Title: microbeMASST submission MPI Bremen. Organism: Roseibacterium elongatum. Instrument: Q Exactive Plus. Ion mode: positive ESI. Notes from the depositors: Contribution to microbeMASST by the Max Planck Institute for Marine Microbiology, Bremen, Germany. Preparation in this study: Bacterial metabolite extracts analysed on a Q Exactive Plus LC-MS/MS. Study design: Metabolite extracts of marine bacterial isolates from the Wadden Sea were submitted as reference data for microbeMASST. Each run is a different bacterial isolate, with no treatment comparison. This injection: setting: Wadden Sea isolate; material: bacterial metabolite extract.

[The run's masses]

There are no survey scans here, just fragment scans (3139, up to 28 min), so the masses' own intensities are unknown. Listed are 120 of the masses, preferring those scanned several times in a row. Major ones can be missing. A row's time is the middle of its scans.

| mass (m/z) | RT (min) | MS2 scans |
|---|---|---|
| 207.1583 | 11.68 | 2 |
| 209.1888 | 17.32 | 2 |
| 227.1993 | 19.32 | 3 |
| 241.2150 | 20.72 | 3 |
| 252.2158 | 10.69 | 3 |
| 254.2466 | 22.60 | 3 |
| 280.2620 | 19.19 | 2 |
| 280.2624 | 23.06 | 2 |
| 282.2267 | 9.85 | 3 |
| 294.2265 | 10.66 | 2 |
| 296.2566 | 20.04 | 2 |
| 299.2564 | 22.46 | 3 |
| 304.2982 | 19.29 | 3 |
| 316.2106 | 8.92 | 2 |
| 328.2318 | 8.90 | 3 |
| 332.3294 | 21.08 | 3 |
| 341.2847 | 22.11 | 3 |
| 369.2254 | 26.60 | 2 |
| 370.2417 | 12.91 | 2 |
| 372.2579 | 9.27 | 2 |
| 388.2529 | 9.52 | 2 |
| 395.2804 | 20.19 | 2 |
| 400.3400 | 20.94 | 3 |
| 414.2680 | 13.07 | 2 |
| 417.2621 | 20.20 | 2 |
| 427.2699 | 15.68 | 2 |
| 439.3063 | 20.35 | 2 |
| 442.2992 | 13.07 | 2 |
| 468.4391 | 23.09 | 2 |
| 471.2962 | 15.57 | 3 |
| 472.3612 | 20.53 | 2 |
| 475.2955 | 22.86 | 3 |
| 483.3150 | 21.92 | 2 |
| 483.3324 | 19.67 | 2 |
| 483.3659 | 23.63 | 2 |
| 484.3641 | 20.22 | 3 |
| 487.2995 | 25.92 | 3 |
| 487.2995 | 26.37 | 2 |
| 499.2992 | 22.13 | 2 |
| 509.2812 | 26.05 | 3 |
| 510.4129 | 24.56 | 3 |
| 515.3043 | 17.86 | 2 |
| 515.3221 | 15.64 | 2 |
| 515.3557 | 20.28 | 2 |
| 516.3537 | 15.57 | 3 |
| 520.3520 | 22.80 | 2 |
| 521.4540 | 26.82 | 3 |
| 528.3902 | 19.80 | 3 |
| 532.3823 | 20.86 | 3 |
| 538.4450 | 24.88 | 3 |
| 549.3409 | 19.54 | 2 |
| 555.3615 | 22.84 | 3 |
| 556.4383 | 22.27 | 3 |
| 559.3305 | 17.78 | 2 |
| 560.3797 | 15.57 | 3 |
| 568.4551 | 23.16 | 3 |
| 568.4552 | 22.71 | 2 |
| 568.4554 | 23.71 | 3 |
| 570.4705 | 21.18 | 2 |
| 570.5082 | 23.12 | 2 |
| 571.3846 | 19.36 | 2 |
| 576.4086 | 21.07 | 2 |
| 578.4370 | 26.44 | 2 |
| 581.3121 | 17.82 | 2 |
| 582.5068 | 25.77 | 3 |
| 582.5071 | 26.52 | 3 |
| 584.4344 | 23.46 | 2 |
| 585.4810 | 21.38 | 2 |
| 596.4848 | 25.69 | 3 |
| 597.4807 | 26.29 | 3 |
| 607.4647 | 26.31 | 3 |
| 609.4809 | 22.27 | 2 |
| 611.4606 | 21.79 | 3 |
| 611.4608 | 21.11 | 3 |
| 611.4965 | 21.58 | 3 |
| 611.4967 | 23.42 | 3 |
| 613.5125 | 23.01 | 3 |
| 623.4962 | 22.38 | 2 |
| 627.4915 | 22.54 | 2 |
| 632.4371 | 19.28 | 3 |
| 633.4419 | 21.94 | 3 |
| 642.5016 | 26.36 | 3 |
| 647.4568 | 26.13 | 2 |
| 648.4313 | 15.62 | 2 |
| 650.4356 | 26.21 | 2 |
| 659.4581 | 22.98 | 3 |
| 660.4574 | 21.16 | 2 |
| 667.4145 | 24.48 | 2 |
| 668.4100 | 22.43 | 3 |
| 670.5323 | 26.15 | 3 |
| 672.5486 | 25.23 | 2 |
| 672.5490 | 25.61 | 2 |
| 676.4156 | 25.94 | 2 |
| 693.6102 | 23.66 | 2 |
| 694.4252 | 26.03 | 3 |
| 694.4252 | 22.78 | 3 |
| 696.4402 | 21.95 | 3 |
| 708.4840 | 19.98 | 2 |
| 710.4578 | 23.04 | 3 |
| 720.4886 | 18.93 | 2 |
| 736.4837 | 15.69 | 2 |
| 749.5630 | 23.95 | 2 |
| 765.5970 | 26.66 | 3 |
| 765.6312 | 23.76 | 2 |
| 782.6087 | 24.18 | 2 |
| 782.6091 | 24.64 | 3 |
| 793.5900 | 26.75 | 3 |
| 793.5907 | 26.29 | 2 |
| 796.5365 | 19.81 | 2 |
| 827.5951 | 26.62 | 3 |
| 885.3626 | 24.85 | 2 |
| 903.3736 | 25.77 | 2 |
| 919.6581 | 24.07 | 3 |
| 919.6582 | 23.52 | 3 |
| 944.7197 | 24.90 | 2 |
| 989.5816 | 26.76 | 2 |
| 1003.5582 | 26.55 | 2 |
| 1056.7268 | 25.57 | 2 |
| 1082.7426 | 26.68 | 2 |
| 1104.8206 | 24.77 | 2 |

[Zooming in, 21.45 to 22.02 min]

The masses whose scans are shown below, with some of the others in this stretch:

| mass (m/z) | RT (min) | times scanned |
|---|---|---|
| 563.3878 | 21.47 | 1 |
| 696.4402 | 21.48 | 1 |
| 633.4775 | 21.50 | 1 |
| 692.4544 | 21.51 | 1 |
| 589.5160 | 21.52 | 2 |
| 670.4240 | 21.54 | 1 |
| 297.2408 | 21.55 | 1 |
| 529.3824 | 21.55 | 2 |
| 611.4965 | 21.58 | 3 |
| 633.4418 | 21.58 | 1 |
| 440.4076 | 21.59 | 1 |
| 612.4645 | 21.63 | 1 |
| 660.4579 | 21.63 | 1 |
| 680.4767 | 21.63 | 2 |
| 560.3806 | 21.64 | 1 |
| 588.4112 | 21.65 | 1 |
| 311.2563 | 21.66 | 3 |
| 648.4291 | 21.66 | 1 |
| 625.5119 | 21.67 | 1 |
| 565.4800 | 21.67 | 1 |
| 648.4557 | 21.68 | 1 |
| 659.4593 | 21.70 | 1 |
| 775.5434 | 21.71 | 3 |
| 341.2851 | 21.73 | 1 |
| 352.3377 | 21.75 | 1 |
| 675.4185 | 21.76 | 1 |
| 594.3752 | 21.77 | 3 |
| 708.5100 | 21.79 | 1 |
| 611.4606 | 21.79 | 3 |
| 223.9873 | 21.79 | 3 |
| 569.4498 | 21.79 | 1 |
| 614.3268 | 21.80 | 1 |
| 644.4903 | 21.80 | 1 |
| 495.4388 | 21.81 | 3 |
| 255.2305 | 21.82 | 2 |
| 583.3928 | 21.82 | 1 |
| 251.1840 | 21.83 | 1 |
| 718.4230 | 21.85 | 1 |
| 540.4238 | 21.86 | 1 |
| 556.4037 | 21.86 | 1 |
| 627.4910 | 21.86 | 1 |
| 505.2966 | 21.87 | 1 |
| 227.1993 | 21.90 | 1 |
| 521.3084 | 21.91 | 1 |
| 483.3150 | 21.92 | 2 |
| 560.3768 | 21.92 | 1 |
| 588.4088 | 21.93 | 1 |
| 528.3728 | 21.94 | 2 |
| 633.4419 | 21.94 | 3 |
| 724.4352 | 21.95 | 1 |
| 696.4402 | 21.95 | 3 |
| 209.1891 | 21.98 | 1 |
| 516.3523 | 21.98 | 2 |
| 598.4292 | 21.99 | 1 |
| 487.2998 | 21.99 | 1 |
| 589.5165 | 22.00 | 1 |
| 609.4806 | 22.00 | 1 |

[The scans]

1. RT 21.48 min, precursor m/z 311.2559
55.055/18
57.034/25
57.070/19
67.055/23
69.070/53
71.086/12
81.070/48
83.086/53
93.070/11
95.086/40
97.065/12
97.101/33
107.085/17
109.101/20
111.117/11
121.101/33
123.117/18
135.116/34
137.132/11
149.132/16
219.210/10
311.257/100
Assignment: Composition C19H35O3+; not identified further. Class: Glycerolipids. May be an in-source fragment.
Peaks:
  m/z 55.055 C4H7+
  m/z 57.034 C3H5O+
  m/z 57.070 C4H9+
  m/z 67.055 C5H7+
  m/z 69.070 C5H9+
  m/z 71.086 C5H11+
  m/z 81.070 C6H9+
  m/z 83.086 C6H11+
  m/z 93.070 C7H9+
  m/z 95.086 C7H11+
  m/z 97.065 C6H9O+
  m/z 97.101 C7H13+
  m/z 107.085 C8H11+
  m/z 109.101 C8H13+
  m/z 111.117 C8H15+
  m/z 121.101 C9H13+
  m/z 135.116 C10H15+
  m/z 137.132 C10H17+
  m/z 149.132 C11H17+
  m/z 219.210 C16H27+
  m/z 311.257 C19H35O3+ (precursor)

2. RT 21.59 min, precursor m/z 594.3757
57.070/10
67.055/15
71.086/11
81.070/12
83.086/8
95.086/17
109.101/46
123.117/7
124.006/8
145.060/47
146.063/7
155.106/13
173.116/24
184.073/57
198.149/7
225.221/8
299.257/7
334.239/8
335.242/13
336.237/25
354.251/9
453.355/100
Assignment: Tentative composition C29H57NO9P+. Class: Glycerophospholipids.
Peaks:
  m/z 57.070 C4H9+
  m/z 67.055 C5H7+
  m/z 71.086 C5H11+
  m/z 81.070 C6H9+
  m/z 83.086 C6H11+
  m/z 95.086 C7H11+
  m/z 109.101 C8H13+
  m/z 155.106 C9H15O2+
  m/z 173.116 C9H17O3+
  m/z 184.073 C5H15NO4P+
  m/z 198.149 C11H20NO2+
  m/z 225.221 C15H29O+
  m/z 299.257 C18H35O3+
  m/z 335.242 C17H35O6+
  m/z 336.237 C16H34NO6+
  m/z 453.355 C27H49O5+

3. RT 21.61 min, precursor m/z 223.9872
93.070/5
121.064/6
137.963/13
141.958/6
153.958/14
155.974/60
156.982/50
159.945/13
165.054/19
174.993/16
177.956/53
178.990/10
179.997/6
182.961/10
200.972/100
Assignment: Likely inorganic or metal-containing ion.

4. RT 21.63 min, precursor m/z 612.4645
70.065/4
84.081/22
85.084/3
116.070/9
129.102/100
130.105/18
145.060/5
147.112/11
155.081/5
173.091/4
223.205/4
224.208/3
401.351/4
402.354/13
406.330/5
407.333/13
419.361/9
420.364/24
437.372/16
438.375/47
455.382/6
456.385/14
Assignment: Ion C34H63N2O7+, likely [M+H]+ of C34H62N2O7; structure open. What was isolated is the M+1 isotope of that ion.

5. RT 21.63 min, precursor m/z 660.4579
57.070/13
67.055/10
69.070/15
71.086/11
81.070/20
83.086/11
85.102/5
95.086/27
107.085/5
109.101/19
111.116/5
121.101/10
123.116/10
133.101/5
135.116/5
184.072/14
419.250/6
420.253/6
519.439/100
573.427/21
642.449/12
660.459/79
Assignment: Composition C35H67NO8P+; not identified further. Class: Glycerophospholipids.
Peaks:
  m/z 57.070 C4H9+
  m/z 67.055 C5H7+
  m/z 69.070 C5H9+
  m/z 71.086 C5H11+
  m/z 81.070 C6H9+
  m/z 83.086 C6H11+
  m/z 85.102 C6H13+
  m/z 95.086 C7H11+
  m/z 107.085 C8H11+
  m/z 109.101 C8H13+
  m/z 111.116 C8H15+
  m/z 121.101 C9H13+
  m/z 133.101 C10H13+
  m/z 135.116 C10H15+
  m/z 184.072 C5H15NO4P+
  m/z 519.439 C33H59O4+
  m/z 573.427 C32H62O6P+
  m/z 642.449 C35H65NO7P+
  m/z 660.459 C35H67NO8P+ (precursor)

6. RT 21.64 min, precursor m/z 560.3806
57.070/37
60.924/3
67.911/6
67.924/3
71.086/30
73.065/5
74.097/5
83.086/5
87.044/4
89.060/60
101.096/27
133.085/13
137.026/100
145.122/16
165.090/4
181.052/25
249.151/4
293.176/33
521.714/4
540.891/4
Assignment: Ion C26H58NO9S+, likely [M+NH4]+ of C26H54O9S; structure open.
Peaks:
  m/z 57.070 C4H9+
  m/z 71.086 C5H11+
  m/z 73.065 C4H9O+
  m/z 83.086 C6H11+
  m/z 89.060 C4H9O2+
  m/z 101.096 C6H13O+
  m/z 133.085 C6H13O3+
  m/z 137.026 C4H9O3S+
  m/z 145.122 C8H17O2+
  m/z 165.090 C10H13O2+

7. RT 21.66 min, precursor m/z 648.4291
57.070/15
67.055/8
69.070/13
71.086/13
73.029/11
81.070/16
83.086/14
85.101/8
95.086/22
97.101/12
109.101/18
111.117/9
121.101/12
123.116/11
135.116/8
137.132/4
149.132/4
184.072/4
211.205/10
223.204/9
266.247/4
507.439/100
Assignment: Ion C33H62NO11+, likely [M+NH4]+ of C33H58O11; structure open. Class: Benzene and substituted derivatives. This scan alone may not settle the call.
Possible structures for C33H58O11 [M+NH4]+ (probability):
  0.13 CC(C)(C)CC(C)(C)c1ccc(OCCOCCOCCOCCOCCOCCOCCOCCOCCOC=O)cc1 (in silico)
  0.87 not listed
Peaks:
  m/z 57.070 C4H9+
  m/z 67.055 C5H7+
  m/z 69.070 C5H9+
  m/z 71.086 C5H11+
  m/z 73.029 C3H5O2+
  m/z 81.070 C6H9+
  m/z 83.086 C6H11+
  m/z 85.101 C6H13+
  m/z 95.086 C7H11+
  m/z 97.101 C7H13+
  m/z 109.101 C8H13+
  m/z 111.117 C8H15+
  m/z 121.101 C9H13+
  m/z 135.116 C10H15+
  m/z 137.132 C10H17+
  m/z 149.132 C11H17+
  m/z 211.205 C14H27O+
  m/z 223.204 C15H27O+
  m/z 266.247 C17H32NO+
  m/z 507.439 C32H59O4+

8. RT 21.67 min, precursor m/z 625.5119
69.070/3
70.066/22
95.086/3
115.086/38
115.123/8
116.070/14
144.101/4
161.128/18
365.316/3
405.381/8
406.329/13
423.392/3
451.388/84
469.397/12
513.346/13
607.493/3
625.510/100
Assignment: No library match. No confident formula. Small ions: 116.070 C5H10NO2+, 115.123 C6H15N2+, 115.086 C5H11N2O+, 70.066 C4H8N+.

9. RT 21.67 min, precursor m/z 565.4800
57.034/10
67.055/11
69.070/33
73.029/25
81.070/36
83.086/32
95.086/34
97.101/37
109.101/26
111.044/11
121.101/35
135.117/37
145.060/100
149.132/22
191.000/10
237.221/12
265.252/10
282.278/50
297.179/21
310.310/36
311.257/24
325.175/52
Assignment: Composition C35H65O5+; not identified further. Class: Glycerolipids.
Peaks:
  m/z 57.034 C3H5O+
  m/z 67.055 C5H7+
  m/z 69.070 C5H9+
  m/z 73.029 C3H5O2+
  m/z 81.070 C6H9+
  m/z 83.086 C6H11+
  m/z 95.086 C7H11+
  m/z 97.101 C7H13+
  m/z 109.101 C8H13+
  m/z 111.044 C6H7O2+
  m/z 121.101 C9H13+
  m/z 135.117 C10H15+
  m/z 149.132 C11H17+
  m/z 237.221 C16H29O+
  m/z 265.252 C18H33O+
  m/z 311.257 C19H35O3+

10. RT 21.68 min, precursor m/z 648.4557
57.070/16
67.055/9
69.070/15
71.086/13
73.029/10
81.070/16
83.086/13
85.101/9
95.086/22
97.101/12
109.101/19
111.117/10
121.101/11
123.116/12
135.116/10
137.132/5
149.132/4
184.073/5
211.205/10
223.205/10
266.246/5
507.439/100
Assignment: Composition C34H67NO8P+; not identified further. Class: Glycerophospholipids.
Peaks:
  m/z 57.070 C4H9+
  m/z 67.055 C5H7+
  m/z 69.070 C5H9+
  m/z 71.086 C5H11+
  m/z 73.029 C3H5O2+
  m/z 81.070 C6H9+
  m/z 83.086 C6H11+
  m/z 85.101 C6H13+
  m/z 95.086 C7H11+
  m/z 97.101 C7H13+
  m/z 109.101 C8H13+
  m/z 111.117 C8H15+
  m/z 121.101 C9H13+
  m/z 135.116 C10H15+
  m/z 137.132 C10H17+
  m/z 149.132 C11H17+
  m/z 184.073 C5H15NO4P+
  m/z 211.205 C14H27O+
  m/z 223.205 C15H27O+
  m/z 507.439 C32H59O4+

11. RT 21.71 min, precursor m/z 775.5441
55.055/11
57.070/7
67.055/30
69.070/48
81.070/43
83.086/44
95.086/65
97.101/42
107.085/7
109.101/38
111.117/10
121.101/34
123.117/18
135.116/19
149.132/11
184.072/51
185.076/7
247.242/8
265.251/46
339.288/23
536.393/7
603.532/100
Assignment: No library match. No confident formula. Small ions: 149.132 C11H17+, 135.116 C10H15+, 121.101 C9H13+, 111.117 C8H15+, 109.101 C8H13+, 107.085 C8H11+, 97.101 C7H13+, 95.086 C7H11+, 83.086 C6H11+, 81.070 C6H9+, 69.070 C5H9+, 67.055 C5H7+, 57.070 C4H9+, 55.055 C4H7+.

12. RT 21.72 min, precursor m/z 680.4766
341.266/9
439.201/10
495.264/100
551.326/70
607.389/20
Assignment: Tentatively Tris(2,4-di-tert-butylphenyl)phosphate, CC(C)(C)c1ccc(OP(=O)(Oc2ccc(C(C)(C)C)cc2C(C)(C)C)Oc2ccc(C(C)(C)C)cc2C(C)(C)C)c(C(C)(C)C)c1 (C42H63O4P, [M+NH4]+). Class: Organic phosphoric acids and derivatives.
Possible structures for C42H63O4P [M+NH4]+ (probability):
  0.62 Tris(2,4-di-tert-butylphenyl)phosphate, CC(C)(C)c1ccc(OP(=O)(Oc2ccc(C(C)(C)C)cc2C(C)(C)C)Oc2ccc(C(C)(C)C)cc2C(C)(C)C)c(C(C)(C)C)c1
  0.38 not listed
Peaks:
  m/z 439.201 C26H32O4P+
  m/z 495.264 C30H40O4P+
  m/z 551.326 C34H48O4P+
  m/z 607.389 C38H56O4P+

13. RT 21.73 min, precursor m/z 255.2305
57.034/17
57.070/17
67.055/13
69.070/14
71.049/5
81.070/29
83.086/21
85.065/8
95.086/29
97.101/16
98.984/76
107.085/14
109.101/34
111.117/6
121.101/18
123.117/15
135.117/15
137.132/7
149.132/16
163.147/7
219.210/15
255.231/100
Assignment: Composition C16H31O2+; not identified further.
Peaks:
  m/z 57.034 C3H5O+
  m/z 57.070 C4H9+
  m/z 67.055 C5H7+
  m/z 69.070 C5H9+
  m/z 71.049 C4H7O+
  m/z 81.070 C6H9+
  m/z 83.086 C6H11+
  m/z 85.065 C5H9O+
  m/z 95.086 C7H11+
  m/z 97.101 C7H13+
  m/z 107.085 C8H11+
  m/z 109.101 C8H13+
  m/z 111.117 C8H15+
  m/z 121.101 C9H13+
  m/z 135.117 C10H15+
  m/z 137.132 C10H17+
  m/z 219.210 C16H27+
  m/z 255.231 C16H31O2+ (precursor)

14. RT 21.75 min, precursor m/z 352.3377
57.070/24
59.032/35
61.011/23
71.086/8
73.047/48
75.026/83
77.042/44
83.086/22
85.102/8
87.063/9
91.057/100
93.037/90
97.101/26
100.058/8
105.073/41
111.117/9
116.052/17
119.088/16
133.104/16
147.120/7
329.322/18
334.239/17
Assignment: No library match. No confident formula. Small ions: 111.117 C8H15+, 97.101 C7H13+, 85.102 C6H13+, 83.086 C6H11+, 71.086 C5H11+, 57.070 C4H9+.

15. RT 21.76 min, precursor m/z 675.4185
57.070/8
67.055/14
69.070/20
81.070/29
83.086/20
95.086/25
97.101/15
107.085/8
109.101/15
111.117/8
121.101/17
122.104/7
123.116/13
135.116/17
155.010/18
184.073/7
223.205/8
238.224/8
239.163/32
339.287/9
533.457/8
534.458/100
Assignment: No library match. Candidate ion formulas, none certain: C35H64O10P+, score 0.26. Small ions: 135.116 C10H15+, 121.101 C9H13+, 111.117 C8H15+, 109.101 C8H13+, 107.085 C8H11+, 97.101 C7H13+, 95.086 C7H11+, 83.086 C6H11+, 81.070 C6H9+, 69.070 C5H9+, 67.055 C5H7+, 57.070 C4H9+.

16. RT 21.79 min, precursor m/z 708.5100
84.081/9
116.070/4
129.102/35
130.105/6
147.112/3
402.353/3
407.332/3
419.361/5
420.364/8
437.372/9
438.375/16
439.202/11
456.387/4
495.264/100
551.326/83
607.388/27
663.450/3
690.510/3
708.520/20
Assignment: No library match. No confident formula. Small ions: 129.102 C6H13N2O+, 84.081 C5H10N+.

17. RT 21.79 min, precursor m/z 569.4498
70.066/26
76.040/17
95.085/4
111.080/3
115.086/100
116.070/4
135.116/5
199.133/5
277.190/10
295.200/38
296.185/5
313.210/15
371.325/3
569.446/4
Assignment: Ion C32H61N2O6+, likely [M+H]+ of C32H60N2O6; structure open. Class: Carboxylic acids and derivatives.
Peaks:
  m/z 70.066 C4H8N+
  m/z 76.040 C2H6NO2+
  m/z 115.086 C5H11N2O+
  m/z 116.070 C5H10NO2+
  m/z 135.116 C10H15+
  m/z 199.133 C11H19O3+
  m/z 277.190 C16H25N2O2+
  m/z 295.200 C16H27N2O3+
  m/z 296.185 C16H26NO4+
  m/z 569.446 C32H61N2O6+ (precursor)

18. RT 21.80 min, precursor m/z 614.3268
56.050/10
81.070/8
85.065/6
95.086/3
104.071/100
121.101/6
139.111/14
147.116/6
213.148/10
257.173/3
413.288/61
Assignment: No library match. No confident formula. Small ions: 121.101 C9H13+, 104.071 C4H10NO2+, 85.065 C5H9O+, 81.070 C6H9+, 56.050 C3H6N+.

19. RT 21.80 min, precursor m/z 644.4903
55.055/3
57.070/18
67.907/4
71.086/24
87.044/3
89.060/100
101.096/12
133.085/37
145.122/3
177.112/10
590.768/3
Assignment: Tentatively CCCCCCCCCCCCOCCOCCOCCOCCOCCOCCOCCOCCOCCOCCO or a related isomer (C32H66O11, [M+NH4]+). Class: Organooxygen compounds.
Peaks:
  m/z 57.070 C4H9+
  m/z 71.086 C5H11+
  m/z 89.060 C4H9O2+
  m/z 101.096 C6H13O+
  m/z 133.085 C6H13O3+
  m/z 177.112 C8H17O4+

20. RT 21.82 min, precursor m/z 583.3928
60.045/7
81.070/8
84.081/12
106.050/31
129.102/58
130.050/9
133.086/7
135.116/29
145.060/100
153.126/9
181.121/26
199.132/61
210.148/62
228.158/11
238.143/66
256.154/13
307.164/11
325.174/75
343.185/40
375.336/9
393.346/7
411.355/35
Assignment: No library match. No confident formula. Small ions: 135.116 C10H15+, 133.086 C6H13O3+, 130.050 C5H8NO3+, 129.102 C6H13N2O+, 106.050 C3H8NO3+, 84.081 C5H10N+, 81.070 C6H9+, 60.045 C2H6NO+.

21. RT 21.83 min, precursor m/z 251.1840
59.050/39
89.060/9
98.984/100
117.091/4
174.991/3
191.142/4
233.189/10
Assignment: Composition C12H27O5+; not identified further. Much of the strong signal is not assigned to this ion.

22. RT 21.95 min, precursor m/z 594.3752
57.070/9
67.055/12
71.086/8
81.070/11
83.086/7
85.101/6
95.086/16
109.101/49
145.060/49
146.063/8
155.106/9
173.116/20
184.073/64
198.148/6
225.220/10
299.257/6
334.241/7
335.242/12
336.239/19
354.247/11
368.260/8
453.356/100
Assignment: Tentative composition C29H57NO9P+.
Peaks:
  m/z 57.070 C4H9+
  m/z 67.055 C5H7+
  m/z 71.086 C5H11+
  m/z 81.070 C6H9+
  m/z 83.086 C6H11+
  m/z 85.101 C6H13+
  m/z 95.086 C7H11+
  m/z 109.101 C8H13+
  m/z 155.106 C9H15O2+
  m/z 173.116 C9H17O3+
  m/z 184.073 C5H15NO4P+
  m/z 198.148 C11H20NO2+
  m/z 299.257 C18H35O3+
  m/z 335.242 C17H35O6+
  m/z 336.239 C16H34NO6+
  m/z 453.356 C27H49O5+

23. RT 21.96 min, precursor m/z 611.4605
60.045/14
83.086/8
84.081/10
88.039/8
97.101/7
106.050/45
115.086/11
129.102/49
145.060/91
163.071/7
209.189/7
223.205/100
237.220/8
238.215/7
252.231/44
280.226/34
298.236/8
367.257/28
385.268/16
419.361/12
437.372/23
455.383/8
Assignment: Tentatively CCCCC=CCCCCCCCC(=O)OC(CCCCCCC)CCCCCCC(=O)NCC(=O)NC(CO)C(=O)O or a related isomer (C34H62N2O7, [M+H]+).
Possible structures for C34H62N2O7 [M+H]+ (probability):
  0.36 CCCCC=CCCCCCCCC(=O)OC(CCCCCCC)CCCCCCC(=O)NCC(=O)NC(CO)C(=O)O
  0.64 not listed
Peaks:
  m/z 60.045 C2H6NO+
  m/z 83.086 C6H11+
  m/z 84.081 C5H10N+
  m/z 88.039 C3H6NO2+
  m/z 97.101 C7H13+
  m/z 106.050 C3H8NO3+
  m/z 115.086 C5H11N2O+
  m/z 129.102 C6H13N2O+
  m/z 145.060 C5H9N2O3+
  m/z 163.071 C5H11N2O4+
  m/z 209.189 C14H25O+
  m/z 223.205 C15H27O+
  m/z 237.220 C16H29O+
  m/z 252.231 C16H30NO+
  m/z 280.226 C17H30NO2+
  m/z 367.257 C20H35N2O4+
  m/z 385.268 C20H37N2O5+
  m/z 419.361 C26H47N2O2+
  m/z 437.372 C26H49N2O3+
  m/z 455.383 C26H51N2O4+

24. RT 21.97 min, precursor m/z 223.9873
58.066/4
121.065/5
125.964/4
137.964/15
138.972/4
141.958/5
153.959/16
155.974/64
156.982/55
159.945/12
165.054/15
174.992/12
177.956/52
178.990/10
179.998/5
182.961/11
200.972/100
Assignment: Likely inorganic or metal-containing ion.

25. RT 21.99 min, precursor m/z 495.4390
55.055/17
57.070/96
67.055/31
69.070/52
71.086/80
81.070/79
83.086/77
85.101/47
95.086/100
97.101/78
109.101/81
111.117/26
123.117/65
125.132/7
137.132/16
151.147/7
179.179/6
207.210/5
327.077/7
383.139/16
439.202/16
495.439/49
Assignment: Composition C31H59O4+; not identified further. Class: Glycerolipids.
Peaks:
  m/z 55.055 C4H7+
  m/z 57.070 C4H9+
  m/z 67.055 C5H7+
  m/z 69.070 C5H9+
  m/z 71.086 C5H11+
  m/z 81.070 C6H9+
  m/z 83.086 C6H11+
  m/z 85.101 C6H13+
  m/z 95.086 C7H11+
  m/z 97.101 C7H13+
  m/z 109.101 C8H13+
  m/z 111.117 C8H15+
  m/z 125.132 C9H17+
  m/z 137.132 C10H17+
  m/z 151.147 C11H19+
  m/z 179.179 C13H23+
  m/z 207.210 C15H27+
  m/z 495.439 C31H59O4+ (precursor)

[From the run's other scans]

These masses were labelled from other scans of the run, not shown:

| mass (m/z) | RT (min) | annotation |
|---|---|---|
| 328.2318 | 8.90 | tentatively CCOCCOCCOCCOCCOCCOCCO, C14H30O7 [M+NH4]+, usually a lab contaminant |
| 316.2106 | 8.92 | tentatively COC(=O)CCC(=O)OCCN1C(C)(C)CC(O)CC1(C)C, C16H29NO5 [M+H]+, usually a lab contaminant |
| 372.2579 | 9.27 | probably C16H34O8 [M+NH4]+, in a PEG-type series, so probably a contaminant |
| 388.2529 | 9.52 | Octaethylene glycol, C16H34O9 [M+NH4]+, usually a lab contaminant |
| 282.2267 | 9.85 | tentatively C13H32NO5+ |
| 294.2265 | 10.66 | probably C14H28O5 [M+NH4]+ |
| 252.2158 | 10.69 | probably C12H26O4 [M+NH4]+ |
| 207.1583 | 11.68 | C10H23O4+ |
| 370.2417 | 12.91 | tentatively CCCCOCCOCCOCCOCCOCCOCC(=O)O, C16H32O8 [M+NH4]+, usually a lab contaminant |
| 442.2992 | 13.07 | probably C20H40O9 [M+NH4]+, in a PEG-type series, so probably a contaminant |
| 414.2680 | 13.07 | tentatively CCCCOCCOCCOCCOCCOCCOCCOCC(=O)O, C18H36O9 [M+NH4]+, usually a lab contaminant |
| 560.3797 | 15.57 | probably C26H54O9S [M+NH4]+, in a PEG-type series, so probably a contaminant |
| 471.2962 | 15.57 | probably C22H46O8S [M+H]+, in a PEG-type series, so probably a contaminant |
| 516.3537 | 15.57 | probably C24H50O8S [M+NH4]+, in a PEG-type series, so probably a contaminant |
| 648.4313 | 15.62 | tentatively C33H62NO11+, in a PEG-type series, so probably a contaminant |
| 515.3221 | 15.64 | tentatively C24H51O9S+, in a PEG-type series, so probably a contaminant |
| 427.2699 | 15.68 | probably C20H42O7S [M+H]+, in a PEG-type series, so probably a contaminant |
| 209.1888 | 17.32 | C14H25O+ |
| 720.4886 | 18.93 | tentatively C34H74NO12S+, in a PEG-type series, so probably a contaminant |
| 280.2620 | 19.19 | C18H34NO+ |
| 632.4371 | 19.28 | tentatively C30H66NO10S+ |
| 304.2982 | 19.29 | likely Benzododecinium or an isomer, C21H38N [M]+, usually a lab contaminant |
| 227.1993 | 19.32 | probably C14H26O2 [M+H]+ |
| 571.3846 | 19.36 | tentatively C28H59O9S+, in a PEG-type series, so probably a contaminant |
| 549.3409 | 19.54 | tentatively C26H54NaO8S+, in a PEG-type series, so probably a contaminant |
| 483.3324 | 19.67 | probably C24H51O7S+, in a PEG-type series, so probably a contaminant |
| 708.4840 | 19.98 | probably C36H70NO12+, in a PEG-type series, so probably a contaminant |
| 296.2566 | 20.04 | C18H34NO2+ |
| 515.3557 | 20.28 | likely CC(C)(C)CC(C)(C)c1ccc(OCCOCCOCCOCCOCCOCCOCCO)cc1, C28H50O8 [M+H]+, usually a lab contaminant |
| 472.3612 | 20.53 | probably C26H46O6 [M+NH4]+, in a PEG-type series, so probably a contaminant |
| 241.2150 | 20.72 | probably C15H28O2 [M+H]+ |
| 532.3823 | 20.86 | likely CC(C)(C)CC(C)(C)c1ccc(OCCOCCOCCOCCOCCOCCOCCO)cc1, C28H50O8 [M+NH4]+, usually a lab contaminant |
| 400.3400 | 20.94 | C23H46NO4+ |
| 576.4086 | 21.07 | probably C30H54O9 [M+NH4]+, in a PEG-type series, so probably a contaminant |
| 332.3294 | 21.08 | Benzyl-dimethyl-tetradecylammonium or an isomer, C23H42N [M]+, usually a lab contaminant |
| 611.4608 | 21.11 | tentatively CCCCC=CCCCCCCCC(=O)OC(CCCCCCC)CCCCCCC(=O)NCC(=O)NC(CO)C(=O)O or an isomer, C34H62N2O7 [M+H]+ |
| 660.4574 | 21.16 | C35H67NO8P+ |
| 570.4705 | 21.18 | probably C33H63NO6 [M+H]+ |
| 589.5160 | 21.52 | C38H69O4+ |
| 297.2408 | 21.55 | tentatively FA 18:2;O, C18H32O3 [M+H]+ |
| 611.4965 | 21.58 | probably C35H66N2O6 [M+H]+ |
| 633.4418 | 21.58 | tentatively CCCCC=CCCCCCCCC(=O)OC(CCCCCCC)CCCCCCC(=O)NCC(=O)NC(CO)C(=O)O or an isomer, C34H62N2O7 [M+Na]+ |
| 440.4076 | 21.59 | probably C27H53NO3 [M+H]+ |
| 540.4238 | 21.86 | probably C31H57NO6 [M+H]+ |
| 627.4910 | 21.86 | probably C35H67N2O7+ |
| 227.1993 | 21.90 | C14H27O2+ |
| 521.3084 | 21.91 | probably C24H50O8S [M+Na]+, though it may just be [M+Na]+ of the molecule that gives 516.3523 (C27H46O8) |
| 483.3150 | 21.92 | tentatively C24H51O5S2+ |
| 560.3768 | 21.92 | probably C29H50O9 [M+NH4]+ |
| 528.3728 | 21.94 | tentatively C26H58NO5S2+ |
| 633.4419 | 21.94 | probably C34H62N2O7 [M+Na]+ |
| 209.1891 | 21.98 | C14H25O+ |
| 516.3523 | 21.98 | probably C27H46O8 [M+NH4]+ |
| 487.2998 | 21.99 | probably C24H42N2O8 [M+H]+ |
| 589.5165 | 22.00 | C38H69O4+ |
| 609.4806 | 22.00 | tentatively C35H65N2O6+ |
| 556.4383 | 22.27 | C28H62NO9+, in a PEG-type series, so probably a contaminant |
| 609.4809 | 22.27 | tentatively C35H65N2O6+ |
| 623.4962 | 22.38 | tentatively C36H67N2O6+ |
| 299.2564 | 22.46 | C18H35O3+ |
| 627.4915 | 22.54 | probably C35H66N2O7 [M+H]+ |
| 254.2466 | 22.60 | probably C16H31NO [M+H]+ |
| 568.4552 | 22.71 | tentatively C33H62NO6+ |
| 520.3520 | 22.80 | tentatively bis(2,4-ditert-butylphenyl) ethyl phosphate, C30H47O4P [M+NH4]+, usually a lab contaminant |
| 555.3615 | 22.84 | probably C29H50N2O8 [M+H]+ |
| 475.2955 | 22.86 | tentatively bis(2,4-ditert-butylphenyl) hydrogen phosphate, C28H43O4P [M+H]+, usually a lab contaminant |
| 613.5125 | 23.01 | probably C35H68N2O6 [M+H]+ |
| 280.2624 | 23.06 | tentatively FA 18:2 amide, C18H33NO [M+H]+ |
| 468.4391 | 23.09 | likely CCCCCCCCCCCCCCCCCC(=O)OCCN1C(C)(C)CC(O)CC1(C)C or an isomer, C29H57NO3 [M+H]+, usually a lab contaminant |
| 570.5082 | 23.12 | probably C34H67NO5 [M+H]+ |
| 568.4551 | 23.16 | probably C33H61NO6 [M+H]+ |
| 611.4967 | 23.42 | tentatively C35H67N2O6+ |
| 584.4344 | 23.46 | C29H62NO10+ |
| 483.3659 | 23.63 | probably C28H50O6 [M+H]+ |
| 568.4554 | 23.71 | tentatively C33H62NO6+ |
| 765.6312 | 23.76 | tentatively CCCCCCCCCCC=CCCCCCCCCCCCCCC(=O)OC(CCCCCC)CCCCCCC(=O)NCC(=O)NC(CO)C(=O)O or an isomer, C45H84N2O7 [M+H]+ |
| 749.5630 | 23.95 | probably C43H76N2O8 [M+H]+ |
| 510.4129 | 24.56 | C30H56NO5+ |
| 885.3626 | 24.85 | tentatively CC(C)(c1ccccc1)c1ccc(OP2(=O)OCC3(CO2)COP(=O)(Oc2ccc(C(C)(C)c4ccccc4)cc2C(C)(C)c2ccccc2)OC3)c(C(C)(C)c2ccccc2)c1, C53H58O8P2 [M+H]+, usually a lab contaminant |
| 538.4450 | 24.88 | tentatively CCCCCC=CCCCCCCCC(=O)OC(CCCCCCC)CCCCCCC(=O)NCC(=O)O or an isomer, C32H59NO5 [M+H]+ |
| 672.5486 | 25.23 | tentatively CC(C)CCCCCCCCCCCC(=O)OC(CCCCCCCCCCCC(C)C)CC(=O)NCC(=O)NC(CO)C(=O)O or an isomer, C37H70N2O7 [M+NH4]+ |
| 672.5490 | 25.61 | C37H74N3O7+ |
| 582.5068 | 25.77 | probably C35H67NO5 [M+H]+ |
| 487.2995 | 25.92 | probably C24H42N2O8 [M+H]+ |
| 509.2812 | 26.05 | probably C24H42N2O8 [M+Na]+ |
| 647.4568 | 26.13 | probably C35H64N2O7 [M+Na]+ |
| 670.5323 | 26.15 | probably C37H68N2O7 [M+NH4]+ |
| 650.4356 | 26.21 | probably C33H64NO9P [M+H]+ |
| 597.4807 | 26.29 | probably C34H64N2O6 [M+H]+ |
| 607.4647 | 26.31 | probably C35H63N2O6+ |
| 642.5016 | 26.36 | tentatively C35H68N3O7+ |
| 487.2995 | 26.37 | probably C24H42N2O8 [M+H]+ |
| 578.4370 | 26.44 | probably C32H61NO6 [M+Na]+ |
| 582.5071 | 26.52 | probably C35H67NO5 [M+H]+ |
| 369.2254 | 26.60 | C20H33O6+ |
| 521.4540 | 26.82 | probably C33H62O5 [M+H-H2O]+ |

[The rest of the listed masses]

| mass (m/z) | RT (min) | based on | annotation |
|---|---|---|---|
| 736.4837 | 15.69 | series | probably an ethoxylated polymer, in a series with steps of C2H4O |
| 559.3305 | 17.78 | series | probably an ethoxylated polymer, in a series with steps of C2H4O |
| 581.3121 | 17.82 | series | probably an ethoxylated polymer, in a series with steps of C2H4O |
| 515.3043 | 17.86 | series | probably an ethoxylated polymer, in a series with steps of C2H4O |
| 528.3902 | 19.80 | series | probably an ethoxylated polymer, in a series with steps of C2H4O |
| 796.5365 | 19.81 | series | probably an ethoxylated polymer, in a series with steps of C2H4O |
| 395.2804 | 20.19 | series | probably an ethoxylated polymer, in a series with steps of C2H4O |
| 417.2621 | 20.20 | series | probably an ethoxylated polymer, in a series with steps of C2H4O |
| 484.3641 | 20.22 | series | probably an ethoxylated polymer, in a series with steps of C2H4O |
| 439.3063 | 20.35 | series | probably an ethoxylated polymer, in a series with steps of C2H4O |
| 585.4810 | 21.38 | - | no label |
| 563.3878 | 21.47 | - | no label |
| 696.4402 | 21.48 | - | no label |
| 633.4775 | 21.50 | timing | probably [M+Na]+ of the molecule that gives 611.4965 (C35H66N2O6) |
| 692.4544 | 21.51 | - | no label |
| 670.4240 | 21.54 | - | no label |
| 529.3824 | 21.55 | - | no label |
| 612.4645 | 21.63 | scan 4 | perhaps an isotope peak of C34H63N2O7+ |
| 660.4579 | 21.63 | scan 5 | C35H67NO8P+ |
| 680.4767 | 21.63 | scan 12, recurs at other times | tentatively Tris(2,4-di-tert-butylphenyl)phosphate, C42H63O4P [M+NH4]+, usually a lab contaminant (perhaps background, or a peak's tail) |
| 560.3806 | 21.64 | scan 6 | probably C26H54O9S [M+NH4]+ |
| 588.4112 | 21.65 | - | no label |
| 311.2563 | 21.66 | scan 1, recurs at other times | C19H35O3+ (perhaps background, or a peak's tail) |
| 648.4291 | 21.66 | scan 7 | probably C33H58O11 [M+NH4]+ |
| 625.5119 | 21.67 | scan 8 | no label |
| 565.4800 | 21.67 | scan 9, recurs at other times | C35H65O5+ (perhaps background, or a peak's tail) |
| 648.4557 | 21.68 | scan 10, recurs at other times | C34H67NO8P+ (perhaps background, or a peak's tail) |
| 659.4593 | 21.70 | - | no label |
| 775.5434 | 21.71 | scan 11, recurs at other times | no label (perhaps background, or a peak's tail) |
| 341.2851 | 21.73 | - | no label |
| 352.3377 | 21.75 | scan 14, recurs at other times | no label (perhaps background, or a peak's tail) |
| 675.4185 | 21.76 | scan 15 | no label |
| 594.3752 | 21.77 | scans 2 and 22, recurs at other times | tentatively C29H57NO9P+ (perhaps background, or a peak's tail) |
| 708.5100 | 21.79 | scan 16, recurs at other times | no label (perhaps background, or a peak's tail) |
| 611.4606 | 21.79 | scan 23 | tentatively CCCCC=CCCCCCCCC(=O)OC(CCCCCCC)CCCCCCC(=O)NCC(=O)NC(CO)C(=O)O or an isomer, C34H62N2O7 [M+H]+ |
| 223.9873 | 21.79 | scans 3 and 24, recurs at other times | probably an inorganic or metal-containing ion (perhaps background, or a peak's tail) |
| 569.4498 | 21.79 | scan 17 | probably C32H60N2O6 [M+H]+ |
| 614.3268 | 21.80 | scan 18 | no label |
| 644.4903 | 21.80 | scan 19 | tentatively CCCCCCCCCCCCOCCOCCOCCOCCOCCOCCOCCOCCOCCOCCO or an isomer, C32H66O11 [M+NH4]+, usually a lab contaminant |
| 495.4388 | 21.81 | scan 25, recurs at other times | C31H59O4+ (perhaps background, or a peak's tail) |
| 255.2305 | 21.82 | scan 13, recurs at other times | C16H31O2+ (perhaps background, or a peak's tail) |
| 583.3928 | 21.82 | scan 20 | no label |
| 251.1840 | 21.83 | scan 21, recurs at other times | probably C12H27O5+ (the spectrum may be mixed) (perhaps background, or a peak's tail) |
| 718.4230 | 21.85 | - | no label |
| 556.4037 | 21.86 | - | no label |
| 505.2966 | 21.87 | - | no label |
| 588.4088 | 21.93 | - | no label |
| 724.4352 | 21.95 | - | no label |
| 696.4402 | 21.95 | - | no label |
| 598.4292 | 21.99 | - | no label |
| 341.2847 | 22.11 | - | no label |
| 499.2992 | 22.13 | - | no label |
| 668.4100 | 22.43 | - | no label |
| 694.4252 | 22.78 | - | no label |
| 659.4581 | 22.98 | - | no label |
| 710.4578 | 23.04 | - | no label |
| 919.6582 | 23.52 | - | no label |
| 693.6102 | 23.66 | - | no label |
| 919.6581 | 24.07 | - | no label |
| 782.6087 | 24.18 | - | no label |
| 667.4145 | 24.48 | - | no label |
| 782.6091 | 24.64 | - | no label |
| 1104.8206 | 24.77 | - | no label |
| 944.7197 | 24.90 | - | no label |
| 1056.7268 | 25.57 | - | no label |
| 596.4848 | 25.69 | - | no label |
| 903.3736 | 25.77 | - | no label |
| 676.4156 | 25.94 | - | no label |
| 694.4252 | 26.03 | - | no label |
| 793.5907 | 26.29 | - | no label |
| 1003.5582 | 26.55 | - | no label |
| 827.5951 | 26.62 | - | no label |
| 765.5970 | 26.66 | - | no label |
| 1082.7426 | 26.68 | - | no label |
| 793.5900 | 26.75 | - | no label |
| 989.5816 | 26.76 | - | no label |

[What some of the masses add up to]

- At 21.58 min, 2 masses probably come from one molecule, C35H66N2O6: 611.4965 [M+H]+ and 633.4775 [M+Na]+.